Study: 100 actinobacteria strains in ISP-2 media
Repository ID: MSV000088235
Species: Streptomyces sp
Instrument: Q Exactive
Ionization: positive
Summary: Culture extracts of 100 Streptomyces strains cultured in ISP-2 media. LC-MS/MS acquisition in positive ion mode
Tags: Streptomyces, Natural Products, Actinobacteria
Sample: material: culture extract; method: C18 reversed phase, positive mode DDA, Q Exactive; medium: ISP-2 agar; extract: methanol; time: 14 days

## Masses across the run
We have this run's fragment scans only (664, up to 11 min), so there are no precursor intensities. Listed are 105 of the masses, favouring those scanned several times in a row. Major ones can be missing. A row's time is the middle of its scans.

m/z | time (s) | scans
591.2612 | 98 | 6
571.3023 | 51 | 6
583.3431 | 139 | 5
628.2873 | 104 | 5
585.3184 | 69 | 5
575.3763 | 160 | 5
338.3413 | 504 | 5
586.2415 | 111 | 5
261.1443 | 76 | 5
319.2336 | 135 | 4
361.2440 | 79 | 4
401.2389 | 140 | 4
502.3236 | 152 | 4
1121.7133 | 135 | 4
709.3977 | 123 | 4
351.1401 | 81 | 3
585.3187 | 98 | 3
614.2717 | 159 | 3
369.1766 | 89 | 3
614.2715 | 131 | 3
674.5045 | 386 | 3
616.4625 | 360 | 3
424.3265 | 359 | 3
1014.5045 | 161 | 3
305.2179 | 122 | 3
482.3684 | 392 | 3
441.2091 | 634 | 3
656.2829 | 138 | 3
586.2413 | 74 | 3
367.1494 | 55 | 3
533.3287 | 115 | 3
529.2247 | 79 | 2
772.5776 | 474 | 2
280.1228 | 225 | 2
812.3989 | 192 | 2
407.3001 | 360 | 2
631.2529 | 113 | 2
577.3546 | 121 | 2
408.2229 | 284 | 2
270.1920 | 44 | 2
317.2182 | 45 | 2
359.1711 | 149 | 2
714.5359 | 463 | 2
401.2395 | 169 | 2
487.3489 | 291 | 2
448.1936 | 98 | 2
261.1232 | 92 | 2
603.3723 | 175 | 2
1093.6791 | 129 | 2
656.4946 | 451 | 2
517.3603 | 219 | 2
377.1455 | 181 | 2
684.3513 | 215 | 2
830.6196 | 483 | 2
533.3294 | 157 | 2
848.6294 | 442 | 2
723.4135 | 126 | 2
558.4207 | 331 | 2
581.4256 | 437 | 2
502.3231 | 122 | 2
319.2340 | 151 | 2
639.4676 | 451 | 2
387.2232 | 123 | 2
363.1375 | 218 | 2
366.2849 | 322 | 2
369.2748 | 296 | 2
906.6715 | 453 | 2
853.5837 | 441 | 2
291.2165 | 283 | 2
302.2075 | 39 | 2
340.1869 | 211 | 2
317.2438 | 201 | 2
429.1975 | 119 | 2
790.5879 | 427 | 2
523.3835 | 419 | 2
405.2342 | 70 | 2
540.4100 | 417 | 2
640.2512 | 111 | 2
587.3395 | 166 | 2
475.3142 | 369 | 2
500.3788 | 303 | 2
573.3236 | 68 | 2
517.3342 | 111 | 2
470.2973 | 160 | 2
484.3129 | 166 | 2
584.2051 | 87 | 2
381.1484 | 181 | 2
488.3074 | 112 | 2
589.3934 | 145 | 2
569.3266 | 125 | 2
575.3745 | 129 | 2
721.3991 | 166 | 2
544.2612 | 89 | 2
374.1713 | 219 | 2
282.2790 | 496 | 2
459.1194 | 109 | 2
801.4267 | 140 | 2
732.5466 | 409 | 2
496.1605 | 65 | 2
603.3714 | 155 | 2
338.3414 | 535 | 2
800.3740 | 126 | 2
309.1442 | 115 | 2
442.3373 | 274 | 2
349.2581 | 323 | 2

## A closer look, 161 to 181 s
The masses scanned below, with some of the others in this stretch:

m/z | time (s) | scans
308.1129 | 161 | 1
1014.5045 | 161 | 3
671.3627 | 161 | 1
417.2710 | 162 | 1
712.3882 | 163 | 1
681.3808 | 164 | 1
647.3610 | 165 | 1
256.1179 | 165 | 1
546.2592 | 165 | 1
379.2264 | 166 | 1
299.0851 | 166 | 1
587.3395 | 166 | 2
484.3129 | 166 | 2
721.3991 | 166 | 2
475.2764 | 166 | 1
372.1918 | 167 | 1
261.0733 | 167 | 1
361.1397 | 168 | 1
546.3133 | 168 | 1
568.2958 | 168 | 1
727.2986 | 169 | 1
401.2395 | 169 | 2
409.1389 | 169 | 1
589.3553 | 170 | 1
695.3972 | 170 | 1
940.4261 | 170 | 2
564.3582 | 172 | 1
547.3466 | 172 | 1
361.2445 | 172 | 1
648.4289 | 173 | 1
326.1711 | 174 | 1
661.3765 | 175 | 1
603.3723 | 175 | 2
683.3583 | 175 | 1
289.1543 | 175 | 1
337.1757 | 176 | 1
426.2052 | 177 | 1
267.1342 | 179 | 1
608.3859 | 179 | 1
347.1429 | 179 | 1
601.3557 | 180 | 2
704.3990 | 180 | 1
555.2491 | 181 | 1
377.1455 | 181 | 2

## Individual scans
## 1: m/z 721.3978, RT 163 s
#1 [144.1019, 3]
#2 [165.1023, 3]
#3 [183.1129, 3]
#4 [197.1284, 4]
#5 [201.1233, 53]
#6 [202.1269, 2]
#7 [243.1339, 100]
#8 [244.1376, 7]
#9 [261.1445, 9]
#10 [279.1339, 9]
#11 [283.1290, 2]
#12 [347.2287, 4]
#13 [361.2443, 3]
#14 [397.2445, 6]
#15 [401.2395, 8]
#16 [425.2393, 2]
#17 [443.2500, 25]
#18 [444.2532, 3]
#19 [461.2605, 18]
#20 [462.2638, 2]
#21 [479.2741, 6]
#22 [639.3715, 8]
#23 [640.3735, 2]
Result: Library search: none. No confident formula.

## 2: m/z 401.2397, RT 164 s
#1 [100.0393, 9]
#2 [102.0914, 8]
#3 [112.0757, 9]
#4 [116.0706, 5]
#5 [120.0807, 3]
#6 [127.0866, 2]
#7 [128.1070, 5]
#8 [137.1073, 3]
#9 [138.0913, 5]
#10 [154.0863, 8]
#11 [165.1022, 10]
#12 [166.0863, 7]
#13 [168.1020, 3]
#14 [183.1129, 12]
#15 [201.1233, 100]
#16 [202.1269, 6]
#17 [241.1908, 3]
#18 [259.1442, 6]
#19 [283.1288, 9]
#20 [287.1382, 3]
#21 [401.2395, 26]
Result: [M+H]+ of C18H32N4O6. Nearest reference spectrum Bisucaberin, O=C1CCC(=O)N(O)CCCCCNC(=O)CCC(=O)N(O)CCCCCN1; the fit is partial, so an isomer is as likely.
Peak formulas, by exact mass:
m/z 100.0393 C4H6NO2+
m/z 137.1073 C8H13N2+
m/z 138.0913 C8H12NO+
m/z 154.0863 C8H12NO2+
m/z 165.1022 C9H13N2O+
m/z 166.0863 C9H12NO2+
m/z 168.1020 C9H14NO2+
m/z 183.1129 C9H15N2O2+
m/z 201.1233 C9H17N2O3+
m/z 283.1288 C13H19N2O5+
m/z 401.2395 C18H33N4O6+ precursor

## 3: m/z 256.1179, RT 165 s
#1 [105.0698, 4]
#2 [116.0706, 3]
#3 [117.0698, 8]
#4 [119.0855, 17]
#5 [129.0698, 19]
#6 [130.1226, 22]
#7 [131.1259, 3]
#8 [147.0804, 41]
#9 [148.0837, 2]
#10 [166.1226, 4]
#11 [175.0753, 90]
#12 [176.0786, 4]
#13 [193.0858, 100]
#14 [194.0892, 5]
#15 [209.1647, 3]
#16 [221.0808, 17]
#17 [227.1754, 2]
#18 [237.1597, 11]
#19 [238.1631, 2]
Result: Likely formula C12H14O5 ([M+NH4]+, ion C12H18NO5+). Confidence 0.99. Likely class: Phenylpropanoic acids.
Chance of each structure for C12H14O5 [M+NH4]+:
CC(C(=O)O)c1ccc(CC(O)C(=O)O)cc1 (in silico): 7%
O=CCCc1cc(C(O)C(=O)O)ccc1CO: 3%
something else: 90%
Peak formulas, by exact mass:
m/z 105.0698 C8H9+
m/z 117.0698 C9H9+
m/z 119.0855 C9H11+
m/z 129.0698 C10H9+
m/z 147.0804 C10H11O+
m/z 166.1226 C10H16NO+ loss of C2H2O4
m/z 175.0753 C11H11O2+
m/z 193.0858 C11H13O3+ loss of CH5NO2
m/z 221.0808 C12H13O4+ loss of H2O + NH3

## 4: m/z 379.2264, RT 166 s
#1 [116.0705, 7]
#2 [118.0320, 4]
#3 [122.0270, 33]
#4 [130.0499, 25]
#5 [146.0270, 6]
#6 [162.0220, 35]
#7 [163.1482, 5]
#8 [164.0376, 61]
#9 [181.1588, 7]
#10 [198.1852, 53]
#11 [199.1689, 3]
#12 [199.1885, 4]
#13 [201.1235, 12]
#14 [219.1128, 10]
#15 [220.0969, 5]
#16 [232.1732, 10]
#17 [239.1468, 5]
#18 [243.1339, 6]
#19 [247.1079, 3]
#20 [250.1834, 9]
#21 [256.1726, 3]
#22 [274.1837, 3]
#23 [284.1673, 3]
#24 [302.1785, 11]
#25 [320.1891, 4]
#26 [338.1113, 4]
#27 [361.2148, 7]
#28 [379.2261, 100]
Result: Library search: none. Formula candidates: C17H35N2O5S+ 0.62. If right, neutral C17H34N2O5S, [M+H]+. Under C17H35N2O5S+: peaks explained: 361.2148 C17H33N2O4S+, 320.1891 C15H30NO4S+, 302.1785 C15H28NO3S+, 284.1673 C15H26NO2S+, 274.1837 C14H28NO2S+, 256.1726 C14H26NOS+, 250.1834 C12H28NO2S+, 243.1339 C11H19N2O4+, 239.1468 C14H23OS+, 232.1732 C12H26NOS+, 201.1235 C9H17N2O3+, 199.1689 C12H23O2+, 198.1852 C12H24NO+, 181.1588 C12H21O+, 164.0376 C5H10NO3S+, 163.1482 C12H19+, 162.0220 C5H8NO3S+, 146.0270 C5H8NO2S+, 130.0499 C5H8NO3+, 122.0270 C3H8NO2S+, 118.0320 C4H8NOS+, 116.0705 C5H10NO2+. Losses from the precursor: C5H7NO3 to 250.1834.

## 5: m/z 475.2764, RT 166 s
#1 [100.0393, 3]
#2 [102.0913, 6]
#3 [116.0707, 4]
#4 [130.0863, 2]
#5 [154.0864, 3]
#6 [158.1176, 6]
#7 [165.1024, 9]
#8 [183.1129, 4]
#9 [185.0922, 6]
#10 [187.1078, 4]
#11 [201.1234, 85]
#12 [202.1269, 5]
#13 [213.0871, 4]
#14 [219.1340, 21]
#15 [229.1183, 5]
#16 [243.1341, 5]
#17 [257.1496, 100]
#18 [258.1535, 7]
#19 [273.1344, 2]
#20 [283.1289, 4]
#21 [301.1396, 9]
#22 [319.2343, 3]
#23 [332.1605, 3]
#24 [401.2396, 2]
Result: Likely formula C21H38N4O8 ([M+H]+, ion C21H39N4O8+). Confidence 0.93. Likely class: Fatty Acyls.
Chance of each structure for C21H38N4O8 [M+H]+:
CCC(=O)N(O)CCCCCNC(=O)CCC(=O)N(O)CCCCCNC(=O)CCC(=O)O (in silico): 13%
CCC(=O)NCCCCCN(O)C(=O)CCC(=O)NCCCCCN(O)C(=O)CCC(=O)O (in silico): 3%
something else: 84%
Peak formulas, by exact mass:
m/z 102.0913 C5H12NO+
m/z 158.1176 C8H16NO2+
m/z 165.1024 C9H13N2O+
m/z 185.0922 C8H13N2O3+
m/z 187.1078 C8H15N2O3+
m/z 201.1234 C9H17N2O3+
m/z 219.1340 C9H19N2O4+
m/z 229.1183 C10H17N2O4+
m/z 243.1341 C11H19N2O4+
m/z 257.1496 C12H21N2O4+
m/z 301.1396 C13H21N2O6+

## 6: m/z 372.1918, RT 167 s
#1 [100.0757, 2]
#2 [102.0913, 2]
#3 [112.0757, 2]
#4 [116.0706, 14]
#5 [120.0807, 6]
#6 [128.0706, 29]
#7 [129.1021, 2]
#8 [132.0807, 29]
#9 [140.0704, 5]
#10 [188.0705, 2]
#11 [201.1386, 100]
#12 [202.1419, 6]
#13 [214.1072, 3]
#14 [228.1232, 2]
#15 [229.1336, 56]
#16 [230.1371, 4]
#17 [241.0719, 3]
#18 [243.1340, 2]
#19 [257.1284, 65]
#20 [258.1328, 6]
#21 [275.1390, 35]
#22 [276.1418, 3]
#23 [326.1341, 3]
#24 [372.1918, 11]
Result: Likely formula C20H25N3O4 ([M+H]+, ion C20H26N3O4+). Confidence 0.97. Likely class: Carboxylic acids and derivatives.
Peak formulas, by exact mass:
m/z 116.0706 C5H10NO2+
m/z 120.0807 C8H10N+
m/z 128.0706 C6H10NO2+
m/z 132.0807 C9H10N+
m/z 140.0704 C7H10NO2+
m/z 201.1386 C13H17N2+
m/z 229.1336 C14H17N2O+
m/z 257.1284 C15H17N2O2+
m/z 275.1390 C15H19N2O3+ loss of C5H7NO
m/z 372.1918 C20H26N3O4+ precursor

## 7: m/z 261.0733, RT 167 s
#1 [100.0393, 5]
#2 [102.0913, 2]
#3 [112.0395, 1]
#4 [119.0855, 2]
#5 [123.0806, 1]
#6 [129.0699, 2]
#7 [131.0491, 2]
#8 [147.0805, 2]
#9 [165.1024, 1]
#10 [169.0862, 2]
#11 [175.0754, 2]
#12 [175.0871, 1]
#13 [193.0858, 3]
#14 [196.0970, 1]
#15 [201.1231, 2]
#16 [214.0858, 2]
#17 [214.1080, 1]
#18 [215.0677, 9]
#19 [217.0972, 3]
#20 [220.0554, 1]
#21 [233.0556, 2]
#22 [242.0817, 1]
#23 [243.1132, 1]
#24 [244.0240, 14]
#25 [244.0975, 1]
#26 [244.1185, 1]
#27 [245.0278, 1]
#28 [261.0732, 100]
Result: Elutes with scan 3, and the two masses fit one molecule, C12H14O5, as [M+NH4]+ there and [M+Na]+ here. From this scan alone: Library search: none. No confident formula. Losses from the precursor: CH2O2 to 215.0677. Fragments with one fitting formula: 169.0862 C9H13O3+, 129.0699 C10H9+, 123.0806 C8H11O+, 119.0855 C9H11+, 112.0395 C5H6NO2+, 102.0913 C5H12NO+, 100.0393 C4H6NO2+.

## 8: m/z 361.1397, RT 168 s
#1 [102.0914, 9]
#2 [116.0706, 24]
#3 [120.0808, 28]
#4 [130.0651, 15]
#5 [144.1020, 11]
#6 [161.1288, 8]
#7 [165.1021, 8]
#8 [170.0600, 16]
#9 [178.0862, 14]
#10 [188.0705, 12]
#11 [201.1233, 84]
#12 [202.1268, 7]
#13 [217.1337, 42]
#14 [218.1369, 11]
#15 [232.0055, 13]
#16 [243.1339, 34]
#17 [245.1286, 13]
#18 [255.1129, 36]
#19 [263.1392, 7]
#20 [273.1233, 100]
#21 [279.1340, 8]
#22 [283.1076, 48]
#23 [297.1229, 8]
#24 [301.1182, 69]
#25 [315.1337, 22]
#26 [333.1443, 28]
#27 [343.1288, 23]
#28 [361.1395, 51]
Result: Likely formula C18H20N2O6 ([M+H]+, ion C18H21N2O6+). Confidence 0.82.
Peak formulas, by exact mass:
m/z 102.0914 C5H12NO+
m/z 116.0706 C5H10NO2+
m/z 120.0808 C8H10N+
m/z 130.0651 C9H8N+
m/z 144.1020 C7H14NO2+
m/z 165.1021 C9H13N2O+
m/z 170.0600 C11H8NO+
m/z 178.0862 C10H12NO2+
m/z 188.0705 C11H10NO2+
m/z 217.1337 C13H17N2O+
m/z 245.1286 C14H17N2O2+
m/z 255.1129 C15H15N2O2+
m/z 263.1392 C14H19N2O3+ loss of C4H2O3
m/z 273.1233 C15H17N2O3+ loss of C3H4O3
m/z 279.1340 C14H19N2O4+ loss of C4H2O2
m/z 283.1076 C16H15N2O3+ loss of C2H6O3
m/z 297.1229 C17H17N2O3+ loss of CH2O2 + H2O
m/z 301.1182 C16H17N2O4+ loss of C2H4O2
m/z 315.1337 C17H19N2O4+ loss of CH2O2
m/z 333.1443 C17H21N2O5+ loss of CO
m/z 343.1288 C18H19N2O5+ loss of H2O
m/z 361.1395 C18H21N2O6+ precursor

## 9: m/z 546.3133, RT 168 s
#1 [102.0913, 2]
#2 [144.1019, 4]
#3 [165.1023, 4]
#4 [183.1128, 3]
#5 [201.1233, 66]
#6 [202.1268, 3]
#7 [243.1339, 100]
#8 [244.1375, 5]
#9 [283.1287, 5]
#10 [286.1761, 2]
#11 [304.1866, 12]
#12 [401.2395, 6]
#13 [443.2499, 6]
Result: Likely formula C24H43N5O9 ([M+H]+, ion C24H44N5O9+). Confidence 0.95. Likely class: Fatty Acyls.
Chance of each structure for C24H43N5O9 [M+H]+:
CC(=O)N(O)CCCCCNC(=O)CCC(=O)N(O)CCCCCNC(=O)CCC(=O)N(O)CCCC=O (in silico): 16%
CC(=O)N(O)CCCCCNC(=O)CCC(=O)N(O)CCCCCNC(=O)CCC(=O)NCCCC(=O)O (in silico): 4%
something else: 80%
Peak formulas, by exact mass:
m/z 201.1233 C9H17N2O3+
m/z 243.1339 C11H19N2O4+
m/z 283.1287 C13H19N2O5+
m/z 304.1866 C13H26N3O5+
m/z 401.2395 C18H33N4O6+
m/z 443.2499 C20H35N4O7+

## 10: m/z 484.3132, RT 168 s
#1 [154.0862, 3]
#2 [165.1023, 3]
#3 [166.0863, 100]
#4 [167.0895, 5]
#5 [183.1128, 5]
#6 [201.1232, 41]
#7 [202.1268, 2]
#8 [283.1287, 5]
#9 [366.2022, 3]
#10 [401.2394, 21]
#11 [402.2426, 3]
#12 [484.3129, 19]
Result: Ion formula probably C23H42N5O6+. Possibly formed in the source. Confidence 0.80.
Peak formulas, by exact mass:
m/z 166.0863 C9H12NO2+
m/z 183.1128 C9H15N2O2+
m/z 201.1232 C9H17N2O3+
m/z 283.1287 C13H19N2O5+
m/z 401.2394 C18H33N4O6+ loss of C5H9N
m/z 484.3129 C23H42N5O6+ precursor

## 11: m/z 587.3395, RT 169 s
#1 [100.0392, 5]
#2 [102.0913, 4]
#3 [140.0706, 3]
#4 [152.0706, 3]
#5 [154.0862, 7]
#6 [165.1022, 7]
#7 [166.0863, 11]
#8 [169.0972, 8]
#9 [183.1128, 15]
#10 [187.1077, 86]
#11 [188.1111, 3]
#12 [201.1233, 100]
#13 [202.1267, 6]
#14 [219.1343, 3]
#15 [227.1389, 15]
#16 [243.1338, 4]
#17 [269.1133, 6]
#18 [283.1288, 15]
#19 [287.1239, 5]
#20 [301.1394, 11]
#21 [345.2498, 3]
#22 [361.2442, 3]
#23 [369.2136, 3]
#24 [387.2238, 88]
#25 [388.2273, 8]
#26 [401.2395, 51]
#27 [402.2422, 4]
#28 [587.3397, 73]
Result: [M+H]+ of desmethylenylnocardamine (C26H46N6O9); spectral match. O=C1CCC(=O)N(O)CCCCCNC(=O)CCC(=O)N(O)CCCCNC(=O)CCC(=O)N(O)CCCCCN1.
Peak formulas, by exact mass:
m/z 100.0392 C4H6NO2+
m/z 102.0913 C5H12NO+
m/z 140.0706 C7H10NO2+
m/z 152.0706 C8H10NO2+
m/z 154.0862 C8H12NO2+
m/z 165.1022 C9H13N2O+
m/z 166.0863 C9H12NO2+
m/z 169.0972 C8H13N2O2+
m/z 183.1128 C9H15N2O2+
m/z 187.1077 C8H15N2O3+
m/z 201.1233 C9H17N2O3+
m/z 269.1133 C12H17N2O5+
m/z 283.1288 C13H19N2O5+
m/z 287.1239 C12H19N2O6+
m/z 301.1394 C13H21N2O6+
m/z 369.2136 C17H29N4O5+
m/z 387.2238 C17H31N4O6+
m/z 401.2395 C18H33N4O6+
m/z 587.3397 C26H47N6O9+ precursor

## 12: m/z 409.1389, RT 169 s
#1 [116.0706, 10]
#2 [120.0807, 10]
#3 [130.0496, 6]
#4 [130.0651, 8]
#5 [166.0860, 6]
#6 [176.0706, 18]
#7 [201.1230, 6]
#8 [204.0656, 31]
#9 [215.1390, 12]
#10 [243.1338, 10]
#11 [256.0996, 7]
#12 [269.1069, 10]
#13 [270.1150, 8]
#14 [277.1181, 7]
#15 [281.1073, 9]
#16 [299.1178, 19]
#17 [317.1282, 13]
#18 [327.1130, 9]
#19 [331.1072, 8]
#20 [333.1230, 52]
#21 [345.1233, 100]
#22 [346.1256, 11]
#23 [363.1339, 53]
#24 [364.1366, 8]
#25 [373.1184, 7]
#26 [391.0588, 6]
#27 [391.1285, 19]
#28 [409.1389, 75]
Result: Likely formula C22H20N2O6 ([M+H]+, ion C22H21N2O6+). Confidence 0.94.
Peak formulas, by exact mass:
m/z 116.0706 C5H10NO2+
m/z 120.0807 C8H10N+
m/z 130.0496 C5H8NO3+
m/z 130.0651 C9H8N+
m/z 166.0860 C9H12NO2+
m/z 176.0706 C10H10NO2+
m/z 204.0656 C11H10NO3+
m/z 269.1069 C19H13N2+
m/z 277.1181 C14H17N2O4+
m/z 281.1073 C20H13N2+
m/z 299.1178 C20H15N2O+
m/z 317.1282 C20H17N2O2+ loss of C2H4O4
m/z 327.1130 C21H15N2O2+
m/z 331.1072 C20H15N2O3+ loss of C2H6O3
m/z 333.1230 C20H17N2O3+ loss of C2H4O3
m/z 345.1233 C21H17N2O3+ loss of CH2O2 + H2O
m/z 363.1339 C21H19N2O4+ loss of CH2O2
m/z 373.1184 C22H17N2O4+ loss of 2 H2O
m/z 391.1285 C22H19N2O5+ loss of H2O
m/z 409.1389 C22H21N2O6+ precursor

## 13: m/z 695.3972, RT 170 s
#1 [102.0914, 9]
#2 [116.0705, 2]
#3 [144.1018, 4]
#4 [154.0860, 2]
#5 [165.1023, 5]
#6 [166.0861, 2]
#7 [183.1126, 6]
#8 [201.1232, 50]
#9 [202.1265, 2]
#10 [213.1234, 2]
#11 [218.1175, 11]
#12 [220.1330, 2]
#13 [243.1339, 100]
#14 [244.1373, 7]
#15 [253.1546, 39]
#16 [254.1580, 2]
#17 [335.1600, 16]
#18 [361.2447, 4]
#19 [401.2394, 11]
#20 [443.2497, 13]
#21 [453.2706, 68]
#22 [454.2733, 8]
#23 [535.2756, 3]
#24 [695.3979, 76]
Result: Likely formula C33H54N6O10 ([M+H]+, ion C33H55N6O10+). Confidence 0.99.
Chance of each structure for C33H54N6O10 [M+H]+:
CC(=O)N(O)CCCCCNC(=O)CCC(=O)N(O)CCCCCNC(=O)CCC(=O)N(O)CCCCCNC(=O)COc1ccccc1: 9%
CC(=O)N(O)CCCCCNC(=O)CCC(=O)N(O)CCCCCNC(=O)CCC(=O)N(O)CCCCCNC(=O)Cc1ccc(O)cc1 (in silico): 5%
something else: 86%
Peak formulas, by exact mass:
m/z 102.0914 C5H12NO+
m/z 165.1023 C9H13N2O+
m/z 183.1126 C9H15N2O2+
m/z 201.1232 C9H17N2O3+
m/z 218.1175 C13H16NO2+
m/z 243.1339 C11H19N2O4+
m/z 253.1546 C13H21N2O3+
m/z 335.1600 C17H23N2O5+
m/z 443.2497 C20H35N4O7+
m/z 695.3979 C33H55N6O10+ precursor

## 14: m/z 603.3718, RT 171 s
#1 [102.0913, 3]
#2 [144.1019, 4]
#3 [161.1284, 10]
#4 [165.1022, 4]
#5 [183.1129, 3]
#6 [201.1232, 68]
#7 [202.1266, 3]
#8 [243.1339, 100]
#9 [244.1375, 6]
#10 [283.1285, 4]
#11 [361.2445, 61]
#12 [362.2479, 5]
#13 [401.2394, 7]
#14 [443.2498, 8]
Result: [M+H]+ of C27H50N6O9; probably CC(=O)NCCCCCN(O)C(=O)CCC(=O)NCCCCCN(O)C(=O)CCC(=O)NCCCCCN(O)C(C)=O or a near isomer. Confidence 0.73.
Chance of each structure for C27H50N6O9 [M+H]+:
CC(=O)NCCCCCN(O)C(=O)CCC(=O)NCCCCCN(O)C(=O)CCC(=O)NCCCCCN(O)C(C)=O: 19%
something else: 81%
Peak formulas, by exact mass:
m/z 144.1019 C7H14NO2+
m/z 161.1284 C7H17N2O2+
m/z 201.1232 C9H17N2O3+
m/z 243.1339 C11H19N2O4+
m/z 283.1285 C13H19N2O5+
m/z 361.2445 C16H33N4O5+
m/z 401.2394 C18H33N4O6+
m/z 443.2498 C20H35N4O7+

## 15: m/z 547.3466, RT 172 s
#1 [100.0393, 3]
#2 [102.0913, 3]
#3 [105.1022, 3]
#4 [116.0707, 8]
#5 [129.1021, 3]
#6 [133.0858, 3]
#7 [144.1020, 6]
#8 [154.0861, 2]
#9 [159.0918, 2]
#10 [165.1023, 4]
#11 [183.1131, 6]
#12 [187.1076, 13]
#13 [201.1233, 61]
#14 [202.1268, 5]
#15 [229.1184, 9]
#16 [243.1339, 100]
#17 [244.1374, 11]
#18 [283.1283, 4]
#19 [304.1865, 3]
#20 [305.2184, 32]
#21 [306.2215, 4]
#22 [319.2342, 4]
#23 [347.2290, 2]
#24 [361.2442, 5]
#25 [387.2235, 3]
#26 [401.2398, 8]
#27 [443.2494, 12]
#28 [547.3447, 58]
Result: [M+H]+ of C24H46N6O8; best candidate, uncertain: CC(=O)N(O)CCCCCNC(=O)CCC(=O)N(O)CCCCCNC(=O)CCC(=O)N(O)CCCCN. Confidence 0.52. Likely class: Fatty Acyls.
Chance of each structure for C24H46N6O8 [M+H]+:
CC(=O)N(O)CCCCCNC(=O)CCC(=O)N(O)CCCCCNC(=O)CCC(=O)N(O)CCCCN: 52%
something else: 48%
Peak formulas, by exact mass:
m/z 116.0707 C5H10NO2+
m/z 144.1020 C7H14NO2+
m/z 165.1023 C9H13N2O+
m/z 183.1131 C9H15N2O2+
m/z 187.1076 C8H15N2O3+
m/z 201.1233 C9H17N2O3+
m/z 229.1184 C10H17N2O4+
m/z 243.1339 C11H19N2O4+
m/z 283.1283 C13H19N2O5+
m/z 305.2184 C13H29N4O4+
m/z 361.2442 C16H33N4O5+
m/z 401.2398 C18H33N4O6+
m/z 443.2494 C20H35N4O7+
m/z 547.3447 C24H47N6O8+ precursor

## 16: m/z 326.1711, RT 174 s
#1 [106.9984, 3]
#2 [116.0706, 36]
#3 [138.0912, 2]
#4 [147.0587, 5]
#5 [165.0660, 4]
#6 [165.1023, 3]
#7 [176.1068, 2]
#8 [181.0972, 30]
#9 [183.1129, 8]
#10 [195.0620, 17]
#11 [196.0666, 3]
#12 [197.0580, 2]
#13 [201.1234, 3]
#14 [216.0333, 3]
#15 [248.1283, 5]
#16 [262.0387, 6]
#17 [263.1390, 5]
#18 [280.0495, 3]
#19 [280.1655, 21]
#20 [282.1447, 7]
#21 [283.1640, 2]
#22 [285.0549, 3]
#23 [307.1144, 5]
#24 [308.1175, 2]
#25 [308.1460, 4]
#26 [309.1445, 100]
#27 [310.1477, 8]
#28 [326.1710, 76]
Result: Ion formula C15H24N3O5+; adduct and structure open. Possibly formed in the source. Confidence 0.99.
Peak formulas, by exact mass:
m/z 116.0706 C5H10NO2+
m/z 181.0972 C9H13N2O2+
m/z 183.1129 C9H15N2O2+
m/z 248.1283 C14H18NO3+ loss of CH6N2O2
m/z 263.1390 C14H19N2O3+ loss of CH5NO2
m/z 280.1655 C14H22N3O3+ loss of CH2O2
m/z 282.1447 C13H20N3O4+ loss of C2H4O
m/z 309.1445 C15H21N2O5+ loss of NH3
m/z 326.1710 C15H24N3O5+ precursor

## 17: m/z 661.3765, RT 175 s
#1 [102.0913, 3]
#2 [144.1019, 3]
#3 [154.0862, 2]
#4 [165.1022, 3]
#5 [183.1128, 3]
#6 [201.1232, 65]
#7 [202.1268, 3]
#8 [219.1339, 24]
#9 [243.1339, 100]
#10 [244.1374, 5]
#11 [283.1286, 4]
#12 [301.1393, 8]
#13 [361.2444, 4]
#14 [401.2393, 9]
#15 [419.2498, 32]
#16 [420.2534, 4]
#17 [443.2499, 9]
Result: [M+H]+ of C29H52N6O11; best candidate, uncertain: N-Succinyldesferrioxamine B, CC(=O)N(O)CCCCCNC(=O)CCC(=O)N(O)CCCCCNC(=O)CCC(=O)N(O)CCCCCNC(=O)CCC(=O)O. Confidence 0.52. Likely class: Fatty Acyls.
Chance of each structure for C29H52N6O11 [M+H]+:
N-Succinyldesferrioxamine B, CC(=O)N(O)CCCCCNC(=O)CCC(=O)N(O)CCCCCNC(=O)CCC(=O)N(O)CCCCCNC(=O)CCC(=O)O: 52%
something else: 48%
Peak formulas, by exact mass:
m/z 201.1232 C9H17N2O3+
m/z 219.1339 C9H19N2O4+
m/z 243.1339 C11H19N2O4+
m/z 301.1393 C13H21N2O6+
m/z 361.2444 C16H33N4O5+
m/z 419.2498 C18H35N4O7+

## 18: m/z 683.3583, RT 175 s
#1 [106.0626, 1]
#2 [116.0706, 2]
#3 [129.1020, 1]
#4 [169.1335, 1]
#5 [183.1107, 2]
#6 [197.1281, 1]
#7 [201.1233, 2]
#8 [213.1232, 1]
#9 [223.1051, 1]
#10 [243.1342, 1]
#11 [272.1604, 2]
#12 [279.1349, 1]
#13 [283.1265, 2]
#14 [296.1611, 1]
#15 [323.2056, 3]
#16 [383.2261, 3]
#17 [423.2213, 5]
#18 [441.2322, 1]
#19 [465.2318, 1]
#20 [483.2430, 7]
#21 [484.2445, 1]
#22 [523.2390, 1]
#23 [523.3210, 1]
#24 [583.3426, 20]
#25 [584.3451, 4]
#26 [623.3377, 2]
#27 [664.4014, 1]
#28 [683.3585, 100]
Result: Elutes with scan 17, and together they fit one molecule, C29H52N6O11, as [M+H]+ there and [M+Na]+ here. The ion is then C29H52N6NaO11+.
Chance of each structure for C29H52N6O11 [M+Na]+:
N-Succinyldesferrioxamine B, CC(=O)N(O)CCCCCNC(=O)CCC(=O)N(O)CCCCCNC(=O)CCC(=O)N(O)CCCCCNC(=O)CCC(=O)O: 31%
Fulvivirgamide B2, CC(=O)NCCCCCN(O)C(=O)CCC(=O)NCCCCCN(O)C(=O)CCC(=O)NCCCCCN(O)C(=O)CCC(=O)O: 5%
something else: 64%
Peak formulas, by exact mass:
m/z 116.0706 C5H10NO2+
m/z 129.1020 C6H13N2O+
m/z 183.1107 C7H16N2NaO2+
m/z 201.1233 C9H17N2O3+
m/z 213.1232 C10H17N2O3+
m/z 223.1051 C9H16N2NaO3+
m/z 272.1604 C12H22N3O4+
m/z 283.1265 C11H20N2NaO5+
m/z 583.3426 C25H48N6NaO8+
m/z 623.3377 C27H48N6NaO9+ loss of C2H4O2
m/z 683.3585 C29H52N6NaO11+ precursor

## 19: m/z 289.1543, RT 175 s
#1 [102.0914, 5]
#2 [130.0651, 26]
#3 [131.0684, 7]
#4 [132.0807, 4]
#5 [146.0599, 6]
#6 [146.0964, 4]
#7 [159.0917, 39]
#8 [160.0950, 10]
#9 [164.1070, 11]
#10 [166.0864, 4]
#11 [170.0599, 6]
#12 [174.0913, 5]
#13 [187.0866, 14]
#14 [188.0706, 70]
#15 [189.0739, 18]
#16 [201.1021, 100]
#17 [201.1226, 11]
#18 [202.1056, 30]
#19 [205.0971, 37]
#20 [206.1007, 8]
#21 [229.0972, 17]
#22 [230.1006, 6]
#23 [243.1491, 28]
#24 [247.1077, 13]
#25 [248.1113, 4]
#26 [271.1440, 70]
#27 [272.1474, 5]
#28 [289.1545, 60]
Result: Likely formula C16H20N2O3 ([M+H]+, ion C16H21N2O3+). Confidence 0.96.
Chance of each structure for C16H20N2O3 [M+H]+:
N-(2-methylbutanoyl)-tryptophan, CCC(C)C(=O)NC(Cc1c[nH]c2ccccc12)C(=O)O: 7%
propan-2-yl (2S)-2-acetamido-3-(1H-indol-3-yl)propanoate, CC(=O)NC(Cc1c[nH]c2ccccc12)C(=O)OC(C)C: 6%
Trp-C5:0, CCCCC(=O)NC(Cc1c[nH]c2ccccc12)C(=O)O: 4%
something else: 83%
Peak formulas, by exact mass:
m/z 102.0914 C5H12NO+
m/z 130.0651 C9H8N+
m/z 132.0807 C9H10N+
m/z 146.0599 C9H8NO+
m/z 159.0917 C10H11N2+
m/z 164.1070 C10H14NO+
m/z 166.0864 C9H12NO2+
m/z 170.0599 C11H8NO+
m/z 174.0913 C11H12NO+
m/z 187.0866 C11H11N2O+
m/z 188.0706 C11H10NO2+
m/z 201.1021 C12H13N2O+ loss of C4H8O2
m/z 201.1226 C9H17N2O3+ loss of C7H4
m/z 205.0971 C11H13N2O2+ loss of C5H8O
m/z 229.0972 C13H13N2O2+ loss of C3H8O
m/z 243.1491 C15H19N2O+ loss of CH2O2
m/z 247.1077 C13H15N2O3+ loss of C3H6
m/z 271.1440 C16H19N2O2+ loss of H2O
m/z 289.1545 C16H21N2O3+ precursor

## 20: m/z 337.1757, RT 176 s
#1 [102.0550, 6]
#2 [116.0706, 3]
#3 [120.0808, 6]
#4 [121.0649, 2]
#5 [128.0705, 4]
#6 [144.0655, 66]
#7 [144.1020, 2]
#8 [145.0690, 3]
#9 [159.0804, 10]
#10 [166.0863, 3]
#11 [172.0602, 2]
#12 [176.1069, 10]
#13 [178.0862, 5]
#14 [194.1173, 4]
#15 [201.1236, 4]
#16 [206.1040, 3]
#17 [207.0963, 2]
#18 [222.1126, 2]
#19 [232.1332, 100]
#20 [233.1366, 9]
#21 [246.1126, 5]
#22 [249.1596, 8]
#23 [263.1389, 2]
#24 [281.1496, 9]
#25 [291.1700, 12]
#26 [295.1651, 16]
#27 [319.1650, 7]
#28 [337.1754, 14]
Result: [M+H]+ of C17H24N2O5, probably CC(=O)NC(CCCCNC(Cc1ccccc1)C(=O)O)C(=O)O. Confidence 0.75.
Chance of each structure for C17H24N2O5 [M+H]+:
CC(=O)NC(CCCCNC(Cc1ccccc1)C(=O)O)C(=O)O: 75%
something else: 25%
Peak formulas, by exact mass:
m/z 102.0550 C4H8NO2+
m/z 120.0808 C8H10N+ phenylalanine immonium
m/z 128.0705 C6H10NO2+
m/z 144.0655 C6H10NO3+ from *CCC(NC(C)=O)C(=O)O
m/z 159.0804 C11H11O+
m/z 176.1069 C11H14NO+
m/z 178.0862 C10H12NO2+ from *CNC(Cc1ccccc1)C(=O)O
m/z 201.1236 C9H17N2O3+
m/z 232.1332 C14H18NO2+
m/z 246.1126 C14H16NO3+ loss of C3H9NO2
m/z 249.1596 C14H21N2O2+ loss of C3H4O3
m/z 281.1496 C14H21N2O4+ loss of C3H4O
m/z 291.1700 C16H23N2O3+ loss of CH2O2
m/z 295.1651 C15H23N2O4+ loss of C2H2O
m/z 319.1650 C17H23N2O4+ loss of H2O
m/z 337.1754 C17H25N2O5+ precursor

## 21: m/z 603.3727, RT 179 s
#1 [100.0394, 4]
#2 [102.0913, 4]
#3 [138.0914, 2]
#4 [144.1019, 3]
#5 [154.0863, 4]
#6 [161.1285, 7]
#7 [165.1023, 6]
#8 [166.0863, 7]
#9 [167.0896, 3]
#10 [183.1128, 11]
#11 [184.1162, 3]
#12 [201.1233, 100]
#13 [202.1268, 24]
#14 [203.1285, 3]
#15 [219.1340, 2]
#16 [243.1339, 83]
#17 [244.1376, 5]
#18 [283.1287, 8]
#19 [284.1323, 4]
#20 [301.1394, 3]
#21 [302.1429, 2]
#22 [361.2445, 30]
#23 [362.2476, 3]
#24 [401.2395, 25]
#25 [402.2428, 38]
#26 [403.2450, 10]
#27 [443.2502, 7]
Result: [M+H]+ of C27H50N6O9; probably CC(=O)NCCCCCN(O)C(=O)CCC(=O)NCCCCCN(O)C(=O)CCC(=O)NCCCCCN(O)C(C)=O or a near isomer. Confidence 0.71. Likely class: Fatty Acyls.
Chance of each structure for C27H50N6O9 [M+H]+:
CC(=O)NCCCCCN(O)C(=O)CCC(=O)NCCCCCN(O)C(=O)CCC(=O)NCCCCCN(O)C(C)=O: 18%
something else: 82%
Peak formulas, by exact mass:
m/z 102.0913 C5H12NO+
m/z 154.0863 C8H12NO2+
m/z 161.1285 C7H17N2O2+
m/z 165.1023 C9H13N2O+
m/z 166.0863 C9H12NO2+
m/z 183.1128 C9H15N2O2+
m/z 201.1233 C9H17N2O3+
m/z 243.1339 C11H19N2O4+
m/z 283.1287 C13H19N2O5+
m/z 361.2445 C16H33N4O5+
m/z 401.2395 C18H33N4O6+
m/z 443.2502 C20H35N4O7+

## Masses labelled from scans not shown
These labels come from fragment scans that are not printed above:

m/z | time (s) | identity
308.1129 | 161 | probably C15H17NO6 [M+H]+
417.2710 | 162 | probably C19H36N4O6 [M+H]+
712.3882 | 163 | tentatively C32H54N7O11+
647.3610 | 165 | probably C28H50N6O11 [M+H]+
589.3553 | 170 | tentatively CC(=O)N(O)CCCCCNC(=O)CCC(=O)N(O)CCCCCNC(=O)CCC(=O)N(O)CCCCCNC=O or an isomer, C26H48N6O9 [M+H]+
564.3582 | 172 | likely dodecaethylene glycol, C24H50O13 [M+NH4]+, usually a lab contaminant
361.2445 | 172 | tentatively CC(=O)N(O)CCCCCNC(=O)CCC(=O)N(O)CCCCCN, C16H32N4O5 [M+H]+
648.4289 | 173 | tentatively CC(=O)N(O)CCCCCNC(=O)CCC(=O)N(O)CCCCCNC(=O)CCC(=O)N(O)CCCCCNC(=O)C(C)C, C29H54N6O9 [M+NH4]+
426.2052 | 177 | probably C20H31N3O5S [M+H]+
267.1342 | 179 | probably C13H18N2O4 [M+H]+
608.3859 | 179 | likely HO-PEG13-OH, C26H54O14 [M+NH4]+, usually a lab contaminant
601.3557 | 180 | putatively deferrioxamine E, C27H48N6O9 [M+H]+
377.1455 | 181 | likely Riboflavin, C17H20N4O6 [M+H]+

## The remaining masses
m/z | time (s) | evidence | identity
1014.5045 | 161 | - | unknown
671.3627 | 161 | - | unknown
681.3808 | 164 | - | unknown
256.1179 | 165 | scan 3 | probably C12H14O5 [M+NH4]+
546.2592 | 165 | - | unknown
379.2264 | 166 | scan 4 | unknown
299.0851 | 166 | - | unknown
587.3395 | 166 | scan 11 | putatively desmethylenylnocardamine, C26H46N6O9 [M+H]+
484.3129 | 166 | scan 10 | tentatively C23H42N5O6+
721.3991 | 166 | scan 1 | unknown
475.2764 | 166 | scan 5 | probably C21H38N4O8 [M+H]+
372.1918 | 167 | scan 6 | probably C20H25N3O4 [M+H]+
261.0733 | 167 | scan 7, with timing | probably [M+Na]+ of the molecule that gives 256.1179 (C12H14O5)
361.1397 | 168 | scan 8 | probably C18H20N2O6 [M+H]+
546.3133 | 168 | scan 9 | probably C24H43N5O9 [M+H]+
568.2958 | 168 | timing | probably [M+Na]+ of the molecule that gives 546.3133 (C24H43N5O9)
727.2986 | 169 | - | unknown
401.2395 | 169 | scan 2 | tentatively Bisucaberin or an isomer, C18H32N4O6 [M+H]+
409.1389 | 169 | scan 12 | probably C22H20N2O6 [M+H]+
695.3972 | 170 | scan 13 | probably C33H54N6O10 [M+H]+
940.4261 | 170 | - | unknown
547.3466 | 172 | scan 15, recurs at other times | tentatively CC(=O)N(O)CCCCCNC(=O)CCC(=O)N(O)CCCCCNC(=O)CCC(=O)N(O)CCCCN, C24H46N6O8 [M+H]+ (perhaps background, or a peak's tail)
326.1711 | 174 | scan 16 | C15H24N3O5+
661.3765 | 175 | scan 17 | tentatively N-Succinyldesferrioxamine B, C29H52N6O11 [M+H]+
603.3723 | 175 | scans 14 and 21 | likely CC(=O)NCCCCCN(O)C(=O)CCC(=O)NCCCCCN(O)C(=O)CCC(=O)NCCCCCN(O)C(C)=O or an isomer, C27H50N6O9 [M+H]+
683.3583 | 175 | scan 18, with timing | probably [M+Na]+ of the molecule that gives 661.3765 (tentatively N-Succinyldesferrioxamine B)
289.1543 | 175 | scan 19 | probably C16H20N2O3 [M+H]+
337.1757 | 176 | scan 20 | likely CC(=O)NC(CCCCNC(Cc1ccccc1)C(=O)O)C(=O)O, C17H24N2O5 [M+H]+
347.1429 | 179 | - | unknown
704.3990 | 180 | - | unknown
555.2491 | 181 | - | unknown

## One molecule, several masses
- At 165 s, 2 masses probably come from one molecule, C12H14O5: 256.1179 [M+NH4]+ and 261.0733 [M+Na]+.
- At 168 s, 2 masses probably come from one molecule, C24H43N5O9: 546.3133 [M+H]+ and 568.2958 [M+Na]+.
- At 175 s, 2 masses probably come from one molecule, tentatively N-Succinyldesferrioxamine B (C29H52N6O11): 661.3765 [M+H]+ and 683.3583 [M+Na]+.